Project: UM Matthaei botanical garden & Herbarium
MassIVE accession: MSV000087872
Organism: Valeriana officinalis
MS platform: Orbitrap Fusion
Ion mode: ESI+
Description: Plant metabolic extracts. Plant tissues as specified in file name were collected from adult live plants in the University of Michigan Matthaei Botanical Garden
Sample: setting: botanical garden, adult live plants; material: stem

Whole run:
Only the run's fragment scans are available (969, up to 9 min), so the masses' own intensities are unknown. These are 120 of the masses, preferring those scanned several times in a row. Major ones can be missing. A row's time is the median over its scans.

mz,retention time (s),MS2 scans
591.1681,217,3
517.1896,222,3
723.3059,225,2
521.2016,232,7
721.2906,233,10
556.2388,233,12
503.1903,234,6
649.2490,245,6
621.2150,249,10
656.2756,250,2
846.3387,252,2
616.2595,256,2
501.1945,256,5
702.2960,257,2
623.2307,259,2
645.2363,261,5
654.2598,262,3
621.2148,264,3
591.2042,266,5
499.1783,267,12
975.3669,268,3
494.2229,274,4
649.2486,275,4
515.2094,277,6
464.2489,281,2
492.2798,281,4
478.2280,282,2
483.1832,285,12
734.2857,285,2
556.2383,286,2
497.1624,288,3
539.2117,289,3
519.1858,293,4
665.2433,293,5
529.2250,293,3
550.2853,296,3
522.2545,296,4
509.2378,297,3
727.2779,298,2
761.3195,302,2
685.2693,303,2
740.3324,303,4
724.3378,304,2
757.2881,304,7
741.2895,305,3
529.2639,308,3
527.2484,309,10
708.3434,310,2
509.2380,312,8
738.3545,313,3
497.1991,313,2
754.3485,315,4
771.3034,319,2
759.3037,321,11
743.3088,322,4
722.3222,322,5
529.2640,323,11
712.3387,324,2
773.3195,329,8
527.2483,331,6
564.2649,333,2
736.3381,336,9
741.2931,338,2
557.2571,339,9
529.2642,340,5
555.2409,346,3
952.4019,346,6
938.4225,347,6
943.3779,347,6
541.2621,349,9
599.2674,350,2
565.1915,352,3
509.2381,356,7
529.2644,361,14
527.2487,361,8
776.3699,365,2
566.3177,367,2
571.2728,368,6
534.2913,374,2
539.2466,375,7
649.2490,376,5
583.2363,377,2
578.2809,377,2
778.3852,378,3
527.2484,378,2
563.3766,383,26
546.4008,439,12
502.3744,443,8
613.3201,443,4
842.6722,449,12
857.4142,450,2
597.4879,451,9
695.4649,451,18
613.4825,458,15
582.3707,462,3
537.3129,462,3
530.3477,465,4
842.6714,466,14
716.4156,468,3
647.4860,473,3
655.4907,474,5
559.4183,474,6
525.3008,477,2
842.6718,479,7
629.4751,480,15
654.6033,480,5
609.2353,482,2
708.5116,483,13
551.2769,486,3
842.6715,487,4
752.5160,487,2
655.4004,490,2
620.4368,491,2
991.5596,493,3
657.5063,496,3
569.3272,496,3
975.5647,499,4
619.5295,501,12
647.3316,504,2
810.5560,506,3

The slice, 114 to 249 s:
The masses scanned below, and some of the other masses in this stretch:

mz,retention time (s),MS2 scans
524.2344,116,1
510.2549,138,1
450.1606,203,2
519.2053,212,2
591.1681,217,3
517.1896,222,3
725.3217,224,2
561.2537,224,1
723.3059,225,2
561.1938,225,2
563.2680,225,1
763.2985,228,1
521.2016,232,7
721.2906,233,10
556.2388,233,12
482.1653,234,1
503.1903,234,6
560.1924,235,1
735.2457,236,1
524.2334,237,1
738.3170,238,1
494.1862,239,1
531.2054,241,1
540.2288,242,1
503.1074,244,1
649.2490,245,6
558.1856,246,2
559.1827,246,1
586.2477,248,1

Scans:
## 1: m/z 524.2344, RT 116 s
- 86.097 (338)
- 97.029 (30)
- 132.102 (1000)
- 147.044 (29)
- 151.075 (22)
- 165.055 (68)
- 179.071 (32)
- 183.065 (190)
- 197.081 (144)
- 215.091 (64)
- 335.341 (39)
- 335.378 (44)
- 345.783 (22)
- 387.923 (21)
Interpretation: Ranked ion formulas (unconfirmed): C22H38NO13+ 0.88. If C22H38NO13+: fragments: 215.091 C10H15O5+, 197.081 C10H13O4+, 183.065 C9H11O4+, 165.055 C9H9O3+. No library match.

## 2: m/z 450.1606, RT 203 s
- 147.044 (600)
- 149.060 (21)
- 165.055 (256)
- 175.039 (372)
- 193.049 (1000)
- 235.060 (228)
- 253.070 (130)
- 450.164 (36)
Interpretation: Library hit: Asperulosidic acid; C18H24O12; [M+NH4]+; CC(=O)OCC1=CC(O)C2C(C(=O)O)=COC(OC3OC(CO)C(O)C(O)C3O)C12. A positional isomer or stereoisomer could give the same spectrum. Belongs to Lipids and lipid-like molecules / Prenol lipids.
Fragment ions: 450.164 precursor; 253.070 C12H13O6+; 235.060 C12H11O5+; 193.049 C10H9O4+; 175.039 C10H7O3+; 165.055 C9H9O3+; 147.044 C9H7O2+

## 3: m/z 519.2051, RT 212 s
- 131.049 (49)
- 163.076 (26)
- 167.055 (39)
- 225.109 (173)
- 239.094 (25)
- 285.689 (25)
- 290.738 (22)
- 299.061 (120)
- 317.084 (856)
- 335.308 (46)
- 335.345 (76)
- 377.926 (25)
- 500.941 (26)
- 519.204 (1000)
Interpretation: Ion C21H36NaO13+, likely [M+Na]+ of C21H36O13; structure open.
Fragment ions: 519.204 precursor; 317.084 C11H18NaO9+; 299.061 C9H15O11+; 225.109 C10H18NaO4+; 167.055 C5H11O6+; 131.049 C9H7O+

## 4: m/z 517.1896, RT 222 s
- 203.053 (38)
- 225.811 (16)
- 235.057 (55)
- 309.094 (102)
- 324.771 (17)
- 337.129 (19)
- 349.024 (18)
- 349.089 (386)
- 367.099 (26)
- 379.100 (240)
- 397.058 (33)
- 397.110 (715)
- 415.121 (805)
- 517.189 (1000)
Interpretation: Ion C21H34NaO13+, likely [M+Na]+ of C21H34O13; structure open. Class: Prenol lipids.
Fragment ions: 517.189 precursor; 415.121 C16H24NaO11+; 397.110 C16H22NaO10+; 309.094 C13H18NaO7+; 203.053 C6H12NaO6+
Ranked candidates for C21H34O13 [M+Na]+: 10% CC(C)CC(=O)OC1OC=C(COC2OC(CO)C(O)C(O)C2O)C2C(O)C(O)C(O)(CO)C12 (in silico); 4% CC(C)CC(=O)OC1OC=C(COC2OC(CO)C(O)C(O)C2O)C2(O)CC(O)C(O)(CO)C12 (in silico); 86% none of these

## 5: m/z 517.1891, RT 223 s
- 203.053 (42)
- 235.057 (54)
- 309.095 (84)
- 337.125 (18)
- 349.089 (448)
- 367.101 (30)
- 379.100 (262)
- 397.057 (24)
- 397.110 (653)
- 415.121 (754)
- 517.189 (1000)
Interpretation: Ion C21H34NaO13+, likely [M+Na]+ of C21H34O13; structure open. Class: Prenol lipids.
Fragment ions: 517.189 precursor; 415.121 C16H24NaO11+; 397.110 C16H22NaO10+; 309.095 C13H18NaO7+; 235.057 C10H12NaO5+; 203.053 C6H12NaO6+
Ranked candidates for C21H34O13 [M+Na]+: 10% CC(C)CC(=O)OC1OC=C(COC2OC(CO)C(O)C(O)C2O)C2C(O)C(O)C(O)(CO)C12 (in silico); 4% CC(C)CC(=O)OC1OC=C(COC2OC(CO)C(O)C(O)C2O)C2(O)CC(O)C(O)(CO)C12 (in silico); 86% none of these

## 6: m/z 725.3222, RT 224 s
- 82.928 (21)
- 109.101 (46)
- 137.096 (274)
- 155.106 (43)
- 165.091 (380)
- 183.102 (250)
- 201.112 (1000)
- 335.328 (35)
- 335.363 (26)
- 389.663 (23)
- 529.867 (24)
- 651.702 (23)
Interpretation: Ion formula C32H53O18+; adduct and structure open.
Fragment ions: 201.112 C10H17O4+; 183.102 C10H15O3+; 165.091 C10H13O2+; 155.106 C9H15O2+; 137.096 C9H13O+; 109.101 C8H13+

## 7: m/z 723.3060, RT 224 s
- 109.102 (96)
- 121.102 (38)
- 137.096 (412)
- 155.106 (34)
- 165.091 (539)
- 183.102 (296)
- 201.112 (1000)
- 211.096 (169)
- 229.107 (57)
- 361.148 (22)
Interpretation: Best formula C32H50O18 as [M+H]+; not identified further.
Fragment ions: 229.107 C11H17O5+; 211.096 C11H15O4+; 201.112 C10H17O4+; 183.102 C10H15O3+; 165.091 C10H13O2+; 137.096 C9H13O+; 109.102 C8H13+

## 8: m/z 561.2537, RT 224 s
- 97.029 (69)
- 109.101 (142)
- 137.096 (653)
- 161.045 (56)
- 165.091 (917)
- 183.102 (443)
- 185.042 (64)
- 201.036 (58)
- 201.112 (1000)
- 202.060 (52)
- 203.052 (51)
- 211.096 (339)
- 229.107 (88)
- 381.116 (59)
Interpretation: Ion formula probably C26H41O13+.
Fragment ions: 229.107 C11H17O5+; 211.096 C11H15O4+; 201.112 C10H17O4+; 183.102 C10H15O3+; 165.091 C10H13O2+; 161.045 C6H9O5+; 137.096 C9H13O+; 109.101 C8H13+; 97.029 C5H5O2+

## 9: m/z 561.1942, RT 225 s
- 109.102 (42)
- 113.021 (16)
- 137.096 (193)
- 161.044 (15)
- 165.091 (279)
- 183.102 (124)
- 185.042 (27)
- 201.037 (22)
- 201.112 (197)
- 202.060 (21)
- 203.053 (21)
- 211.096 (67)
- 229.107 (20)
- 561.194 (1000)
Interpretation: Ion C26H34NaO12+, likely [M+Na]+ of C26H34O12; structure open.
Fragment ions: 561.194 precursor; 229.107 C11H17O5+; 211.096 C11H15O4+; 203.053 C6H12NaO6+; 201.112 C10H17O4+; 201.037 C6H10NaO6+; 185.042 C6H10NaO5+; 183.102 C10H15O3+; 165.091 C10H13O2+; 161.044 C6H9O5+; 137.096 C9H13O+; 113.021 C3H6NaO3+; 109.102 C8H13+
Ranked candidates for C26H34O12 [M+Na]+: 10% COc1cc(C(O)C(COC2OC(CO)C(O)C(O)C2O)Oc2ccc(C=CCO)cc2OC)ccc1O; 90% none of these

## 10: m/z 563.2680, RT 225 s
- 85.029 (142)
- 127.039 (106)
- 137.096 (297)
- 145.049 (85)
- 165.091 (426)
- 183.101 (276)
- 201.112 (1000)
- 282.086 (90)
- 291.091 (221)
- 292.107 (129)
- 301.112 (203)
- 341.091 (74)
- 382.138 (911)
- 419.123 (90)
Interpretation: Ion formula probably C31H39N4O4S+. This scan alone may not settle the call.
Fragment ions: 382.138 C26H22OS+•; 341.091 C21H13N2O3+; 301.112 C15H17N4OS+; 201.112 C10H17O4+; 183.101 C10H15O3+; 165.091 C10H13O2+; 145.049 C6H9O4+; 137.096 C9H13O+; 127.039 C6H7O3+; 85.029 C4H5O2+

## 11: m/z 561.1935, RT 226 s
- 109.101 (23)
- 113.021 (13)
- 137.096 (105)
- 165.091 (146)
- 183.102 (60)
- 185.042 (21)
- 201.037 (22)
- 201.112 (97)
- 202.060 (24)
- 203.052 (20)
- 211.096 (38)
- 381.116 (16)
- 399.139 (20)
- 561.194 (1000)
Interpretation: Ion C26H34NaO12+, likely [M+Na]+ of C26H34O12; structure open.
Fragment ions: 561.194 precursor; 381.116 C16H22NaO9+; 211.096 C11H15O4+; 203.052 C6H12NaO6+; 202.060 C10H11NaO3+•; 201.112 C10H17O4+; 201.037 C6H10NaO6+; 185.042 C6H10NaO5+; 183.102 C10H15O3+; 165.091 C10H13O2+; 137.096 C9H13O+; 113.021 C3H6NaO3+; 109.101 C8H13+
Ranked candidates for C26H34O12 [M+Na]+: 10% COc1cc(C(O)C(COC2OC(CO)C(O)C(O)C2O)Oc2ccc(C=CCO)cc2OC)ccc1O; 90% none of these

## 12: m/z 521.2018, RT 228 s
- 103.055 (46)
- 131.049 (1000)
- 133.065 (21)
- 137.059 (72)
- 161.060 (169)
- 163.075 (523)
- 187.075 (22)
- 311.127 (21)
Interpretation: Ion formula C26H33O11+; adduct and structure open.
Fragment ions: 163.075 C10H11O2+; 161.060 C10H9O2+; 137.059 C8H9O2+; 131.049 C9H7O+; 103.055 C8H7+

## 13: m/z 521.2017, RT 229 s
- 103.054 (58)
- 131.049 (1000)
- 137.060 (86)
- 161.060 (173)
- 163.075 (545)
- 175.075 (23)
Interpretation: Ion formula C26H33O11+; adduct and structure open.
Fragment ions: 163.075 C10H11O2+; 161.060 C10H9O2+; 137.060 C8H9O2+; 131.049 C9H7O+; 103.054 C8H7+

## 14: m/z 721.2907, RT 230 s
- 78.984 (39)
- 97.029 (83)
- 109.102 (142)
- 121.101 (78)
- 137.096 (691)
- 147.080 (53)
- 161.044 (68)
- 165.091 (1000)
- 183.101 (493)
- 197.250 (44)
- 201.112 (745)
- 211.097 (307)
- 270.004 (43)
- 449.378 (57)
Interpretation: Ion formula probably C32H49O18+.
Fragment ions: 211.097 C11H15O4+; 201.112 C10H17O4+; 183.101 C10H15O3+; 165.091 C10H13O2+; 161.044 C6H9O5+; 147.080 C10H11O+; 137.096 C9H13O+; 121.101 C9H13+; 109.102 C8H13+; 97.029 C5H5O2+

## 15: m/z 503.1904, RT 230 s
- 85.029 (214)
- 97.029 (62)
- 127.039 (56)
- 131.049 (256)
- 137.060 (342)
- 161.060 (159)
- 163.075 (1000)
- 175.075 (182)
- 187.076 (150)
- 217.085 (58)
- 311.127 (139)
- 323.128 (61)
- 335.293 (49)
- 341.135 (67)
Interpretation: Ion formula C26H31O10+; adduct and structure open.
Fragment ions: 323.128 C20H19O4+; 311.127 C19H19O4+; 217.085 C13H13O3+; 187.076 C12H11O2+; 175.075 C11H11O2+; 163.075 C10H11O2+; 161.060 C10H9O2+; 137.060 C8H9O2+; 131.049 C9H7O+; 127.039 C6H7O3+; 97.029 C5H5O2+; 85.029 C4H5O2+

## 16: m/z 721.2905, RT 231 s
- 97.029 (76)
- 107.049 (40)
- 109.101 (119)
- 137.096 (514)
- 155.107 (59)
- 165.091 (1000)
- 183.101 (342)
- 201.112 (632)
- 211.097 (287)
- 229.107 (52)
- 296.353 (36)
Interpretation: Ion formula probably C32H49O18+.
Fragment ions: 229.107 C11H17O5+; 211.097 C11H15O4+; 201.112 C10H17O4+; 183.101 C10H15O3+; 165.091 C10H13O2+; 155.107 C9H15O2+; 137.096 C9H13O+; 109.101 C8H13+; 97.029 C5H5O2+

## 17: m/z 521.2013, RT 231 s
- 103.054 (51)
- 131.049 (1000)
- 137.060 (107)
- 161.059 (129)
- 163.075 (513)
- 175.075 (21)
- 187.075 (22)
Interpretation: Ion formula C26H33O11+; adduct and structure open.
Fragment ions: 163.075 C10H11O2+; 161.059 C10H9O2+; 137.060 C8H9O2+; 131.049 C9H7O+; 103.054 C8H7+

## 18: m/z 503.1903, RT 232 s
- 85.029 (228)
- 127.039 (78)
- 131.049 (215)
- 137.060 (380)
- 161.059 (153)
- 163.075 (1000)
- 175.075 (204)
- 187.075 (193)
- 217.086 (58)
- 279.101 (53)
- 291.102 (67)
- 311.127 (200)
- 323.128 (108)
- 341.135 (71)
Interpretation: Ion formula C26H31O10+; adduct and structure open.
Fragment ions: 323.128 C20H19O4+; 311.127 C19H19O4+; 291.102 C19H15O3+; 279.101 C18H15O3+; 217.086 C13H13O3+; 187.075 C12H11O2+; 175.075 C11H11O2+; 163.075 C10H11O2+; 161.059 C10H9O2+; 137.060 C8H9O2+; 131.049 C9H7O+; 127.039 C6H7O3+; 85.029 C4H5O2+

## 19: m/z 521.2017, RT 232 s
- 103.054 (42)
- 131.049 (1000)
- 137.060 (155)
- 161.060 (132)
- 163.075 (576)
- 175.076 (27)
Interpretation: Ion formula C26H33O11+; adduct and structure open.
Fragment ions: 163.075 C10H11O2+; 161.060 C10H9O2+; 137.060 C8H9O2+; 131.049 C9H7O+; 103.054 C8H7+

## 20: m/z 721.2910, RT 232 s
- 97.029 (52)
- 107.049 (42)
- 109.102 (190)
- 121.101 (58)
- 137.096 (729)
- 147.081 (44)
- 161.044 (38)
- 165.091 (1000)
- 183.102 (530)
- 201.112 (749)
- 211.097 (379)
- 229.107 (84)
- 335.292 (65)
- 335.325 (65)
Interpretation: Ion formula probably C32H49O18+.
Fragment ions: 229.107 C11H17O5+; 211.097 C11H15O4+; 201.112 C10H17O4+; 183.102 C10H15O3+; 165.091 C10H13O2+; 147.081 C10H11O+; 137.096 C9H13O+; 121.101 C9H13+; 109.102 C8H13+; 107.049 C7H7O+; 97.029 C5H5O2+

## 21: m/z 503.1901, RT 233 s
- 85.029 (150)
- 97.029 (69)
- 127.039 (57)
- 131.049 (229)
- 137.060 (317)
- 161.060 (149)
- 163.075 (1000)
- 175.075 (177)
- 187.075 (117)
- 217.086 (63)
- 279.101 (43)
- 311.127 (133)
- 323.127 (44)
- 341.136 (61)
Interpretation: Ion formula C26H31O10+; adduct and structure open.
Fragment ions: 323.127 C20H19O4+; 311.127 C19H19O4+; 279.101 C18H15O3+; 217.086 C13H13O3+; 187.075 C12H11O2+; 175.075 C11H11O2+; 163.075 C10H11O2+; 161.060 C10H9O2+; 137.060 C8H9O2+; 131.049 C9H7O+; 127.039 C6H7O3+; 97.029 C5H5O2+; 85.029 C4H5O2+

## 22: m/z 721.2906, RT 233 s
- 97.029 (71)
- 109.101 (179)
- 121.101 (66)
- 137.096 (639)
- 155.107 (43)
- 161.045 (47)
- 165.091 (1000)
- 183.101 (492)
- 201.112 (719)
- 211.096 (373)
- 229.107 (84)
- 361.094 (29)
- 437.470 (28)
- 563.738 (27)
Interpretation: Ion formula probably C32H49O18+.
Fragment ions: 229.107 C11H17O5+; 211.096 C11H15O4+; 201.112 C10H17O4+; 183.101 C10H15O3+; 165.091 C10H13O2+; 161.045 C6H9O5+; 155.107 C9H15O2+; 137.096 C9H13O+; 121.101 C9H13+; 109.101 C8H13+; 97.029 C5H5O2+

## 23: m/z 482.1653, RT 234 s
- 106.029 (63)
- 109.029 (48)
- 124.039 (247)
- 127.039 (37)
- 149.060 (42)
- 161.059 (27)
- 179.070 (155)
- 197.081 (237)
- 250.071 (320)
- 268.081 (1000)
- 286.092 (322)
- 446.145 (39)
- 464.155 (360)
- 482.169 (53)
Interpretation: Ion formula C22H28NO11+; adduct and structure open. Class: Prenol lipids.
Fragment ions: 482.169 precursor; 464.155 C22H26NO10+; 286.092 C12H16NO7+; 268.081 C12H14NO6+; 250.071 C12H12NO5+; 197.081 C10H13O4+; 179.070 C10H11O3+; 149.060 C9H9O2+; 124.039 C6H6NO2+; 109.029 C6H5O2+; 106.029 C6H4NO+

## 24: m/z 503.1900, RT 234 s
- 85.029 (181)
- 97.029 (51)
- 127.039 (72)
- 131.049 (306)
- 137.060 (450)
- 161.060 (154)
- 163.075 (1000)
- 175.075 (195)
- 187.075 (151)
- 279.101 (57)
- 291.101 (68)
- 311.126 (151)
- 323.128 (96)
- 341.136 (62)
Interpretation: Ion formula C26H31O10+; adduct and structure open.
Fragment ions: 323.128 C20H19O4+; 291.101 C19H15O3+; 279.101 C18H15O3+; 187.075 C12H11O2+; 175.075 C11H11O2+; 163.075 C10H11O2+; 161.060 C10H9O2+; 137.060 C8H9O2+; 131.049 C9H7O+; 127.039 C6H7O3+; 97.029 C5H5O2+; 85.029 C4H5O2+

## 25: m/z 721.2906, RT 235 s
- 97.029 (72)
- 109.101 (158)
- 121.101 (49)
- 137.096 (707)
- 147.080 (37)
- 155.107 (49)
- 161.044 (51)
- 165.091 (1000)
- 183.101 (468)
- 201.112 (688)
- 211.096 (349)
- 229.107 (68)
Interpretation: Ion formula probably C32H49O18+.
Fragment ions: 229.107 C11H17O5+; 211.096 C11H15O4+; 201.112 C10H17O4+; 183.101 C10H15O3+; 165.091 C10H13O2+; 161.044 C6H9O5+; 155.107 C9H15O2+; 137.096 C9H13O+; 121.101 C9H13+; 109.101 C8H13+; 97.029 C5H5O2+

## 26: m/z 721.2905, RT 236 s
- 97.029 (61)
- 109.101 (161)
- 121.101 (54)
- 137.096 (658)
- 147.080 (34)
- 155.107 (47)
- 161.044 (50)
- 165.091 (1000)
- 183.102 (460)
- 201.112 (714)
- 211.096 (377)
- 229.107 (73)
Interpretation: Ion formula probably C32H49O18+.
Fragment ions: 229.107 C11H17O5+; 211.096 C11H15O4+; 201.112 C10H17O4+; 183.102 C10H15O3+; 165.091 C10H13O2+; 161.044 C6H9O5+; 155.107 C9H15O2+; 137.096 C9H13O+; 121.101 C9H13+; 109.101 C8H13+; 97.029 C5H5O2+

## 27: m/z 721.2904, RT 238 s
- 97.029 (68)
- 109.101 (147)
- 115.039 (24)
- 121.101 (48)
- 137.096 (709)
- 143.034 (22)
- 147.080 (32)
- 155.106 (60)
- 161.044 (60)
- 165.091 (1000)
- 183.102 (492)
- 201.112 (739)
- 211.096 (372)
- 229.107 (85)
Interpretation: Ion formula probably C32H49O18+.
Fragment ions: 229.107 C11H17O5+; 211.096 C11H15O4+; 201.112 C10H17O4+; 183.102 C10H15O3+; 165.091 C10H13O2+; 161.044 C6H9O5+; 155.106 C9H15O2+; 137.096 C9H13O+; 121.101 C9H13+; 109.101 C8H13+; 97.029 C5H5O2+

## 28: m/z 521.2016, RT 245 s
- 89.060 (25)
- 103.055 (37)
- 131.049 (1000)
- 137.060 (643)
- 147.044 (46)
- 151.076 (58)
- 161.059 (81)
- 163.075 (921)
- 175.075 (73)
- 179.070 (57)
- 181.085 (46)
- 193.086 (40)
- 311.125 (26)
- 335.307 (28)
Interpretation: Ion formula C26H33O11+; adduct and structure open.
Fragment ions: 179.070 C10H11O3+; 175.075 C11H11O2+; 163.075 C10H11O2+; 161.059 C10H9O2+; 151.076 C9H11O2+; 147.044 C9H7O2+; 137.060 C8H9O2+; 131.049 C9H7O+

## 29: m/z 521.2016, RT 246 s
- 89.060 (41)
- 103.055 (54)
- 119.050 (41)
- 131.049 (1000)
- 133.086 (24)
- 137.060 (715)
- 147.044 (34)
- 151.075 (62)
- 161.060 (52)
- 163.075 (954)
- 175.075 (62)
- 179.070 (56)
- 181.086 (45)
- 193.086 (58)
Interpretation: Ion formula C26H33O11+; adduct and structure open.
Fragment ions: 193.086 C11H13O3+; 181.086 C10H13O3+; 179.070 C10H11O3+; 175.075 C11H11O2+; 163.075 C10H11O2+; 161.060 C10H9O2+; 151.075 C9H11O2+; 137.060 C8H9O2+; 131.049 C9H7O+; 119.050 C8H7O+; 103.055 C8H7+; 89.060 C4H9O2+

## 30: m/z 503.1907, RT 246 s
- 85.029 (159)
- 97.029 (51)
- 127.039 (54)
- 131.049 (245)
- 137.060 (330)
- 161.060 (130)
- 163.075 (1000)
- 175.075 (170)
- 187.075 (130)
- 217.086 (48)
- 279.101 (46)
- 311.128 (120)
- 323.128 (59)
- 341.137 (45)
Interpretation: Ion formula C26H31O10+; adduct and structure open.
Fragment ions: 323.128 C20H19O4+; 311.128 C19H19O4+; 279.101 C18H15O3+; 217.086 C13H13O3+; 187.075 C12H11O2+; 175.075 C11H11O2+; 163.075 C10H11O2+; 161.060 C10H9O2+; 137.060 C8H9O2+; 131.049 C9H7O+; 127.039 C6H7O3+; 97.029 C5H5O2+; 85.029 C4H5O2+

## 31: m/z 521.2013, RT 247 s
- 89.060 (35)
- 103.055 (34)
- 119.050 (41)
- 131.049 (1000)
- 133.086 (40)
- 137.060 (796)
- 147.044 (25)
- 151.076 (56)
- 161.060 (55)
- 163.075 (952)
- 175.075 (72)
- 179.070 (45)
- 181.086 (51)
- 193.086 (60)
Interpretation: Ion formula C26H33O11+; adduct and structure open.
Fragment ions: 193.086 C11H13O3+; 181.086 C10H13O3+; 179.070 C10H11O3+; 175.075 C11H11O2+; 163.075 C10H11O2+; 161.060 C10H9O2+; 151.076 C9H11O2+; 137.060 C8H9O2+; 133.086 C6H13O3+; 131.049 C9H7O+; 119.050 C8H7O+

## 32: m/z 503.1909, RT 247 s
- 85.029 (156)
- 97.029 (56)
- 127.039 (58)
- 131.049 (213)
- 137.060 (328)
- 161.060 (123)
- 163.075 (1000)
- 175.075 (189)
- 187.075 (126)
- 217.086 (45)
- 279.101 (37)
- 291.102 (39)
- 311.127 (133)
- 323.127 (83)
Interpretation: Ion formula C26H31O10+; adduct and structure open.
Fragment ions: 323.127 C20H19O4+; 311.127 C19H19O4+; 217.086 C13H13O3+; 187.075 C12H11O2+; 175.075 C11H11O2+; 163.075 C10H11O2+; 161.060 C10H9O2+; 137.060 C8H9O2+; 131.049 C9H7O+; 127.039 C6H7O3+; 97.029 C5H5O2+; 85.029 C4H5O2+

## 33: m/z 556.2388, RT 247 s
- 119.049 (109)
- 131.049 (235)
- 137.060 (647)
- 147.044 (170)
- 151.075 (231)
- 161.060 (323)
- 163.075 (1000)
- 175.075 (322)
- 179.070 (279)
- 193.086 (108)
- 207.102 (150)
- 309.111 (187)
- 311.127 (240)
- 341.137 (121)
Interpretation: Tentatively COc1cc(C(OC2OC(CO)C(O)C(O)C2O)C(CO)Oc2ccc(C=CCO)cc2OC)ccc1O or a related isomer (C26H34O12, [M+NH4]+).
Fragment ions: 207.102 C12H15O3+; 193.086 C11H13O3+; 179.070 C10H11O3+; 175.075 C11H11O2+; 163.075 C10H11O2+; 161.060 C10H9O2+; 151.075 C9H11O2+; 147.044 C9H7O2+; 137.060 C8H9O2+; 131.049 C9H7O+; 119.049 C8H7O+

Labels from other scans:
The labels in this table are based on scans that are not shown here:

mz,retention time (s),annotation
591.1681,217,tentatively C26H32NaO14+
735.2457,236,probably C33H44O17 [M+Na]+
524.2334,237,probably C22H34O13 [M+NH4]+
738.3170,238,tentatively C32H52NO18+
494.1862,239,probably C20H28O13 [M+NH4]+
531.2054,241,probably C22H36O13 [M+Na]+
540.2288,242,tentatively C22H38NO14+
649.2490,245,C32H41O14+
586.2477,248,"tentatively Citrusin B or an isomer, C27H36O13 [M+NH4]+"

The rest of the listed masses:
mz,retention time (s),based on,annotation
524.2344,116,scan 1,unlabelled
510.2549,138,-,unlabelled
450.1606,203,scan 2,"putatively Asperulosidic acid or an isomer, C18H24O12 [M+NH4]+"
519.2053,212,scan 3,probably C21H36O13 [M+Na]+
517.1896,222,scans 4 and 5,probably C21H34O13 [M+Na]+
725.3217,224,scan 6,C32H53O18+
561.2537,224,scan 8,tentatively C26H41O13+
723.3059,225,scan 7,probably C32H50O18 [M+H]+
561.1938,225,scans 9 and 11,probably C26H34O12 [M+Na]+
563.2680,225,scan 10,tentatively C31H39N4O4S+
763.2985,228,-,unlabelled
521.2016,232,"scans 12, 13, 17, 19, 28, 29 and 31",C26H33O11+
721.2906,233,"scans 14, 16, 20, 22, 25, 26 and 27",tentatively C32H49O18+
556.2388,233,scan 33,"tentatively COc1cc(C(OC2OC(CO)C(O)C(O)C2O)C(CO)Oc2ccc(C=CCO)cc2OC)ccc1O or an isomer, C26H34O12 [M+NH4]+"
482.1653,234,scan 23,C22H28NO11+
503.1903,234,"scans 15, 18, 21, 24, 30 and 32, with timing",probably [M+H-2H2O]+ of the molecule that gives 556.2388 (C26H34O12)
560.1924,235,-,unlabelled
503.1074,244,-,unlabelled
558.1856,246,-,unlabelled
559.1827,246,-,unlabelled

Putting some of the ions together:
- At 233 s, 2 masses probably come from one molecule, tentatively COc1cc(C(OC2OC(CO)C(O)C(O)C2O)C(CO)Oc2ccc(C=CCO)cc2OC)ccc1O or an isomer (C26H34O12): 556.2388 [M+NH4]+ and 503.1903 [M+H-2H2O]+.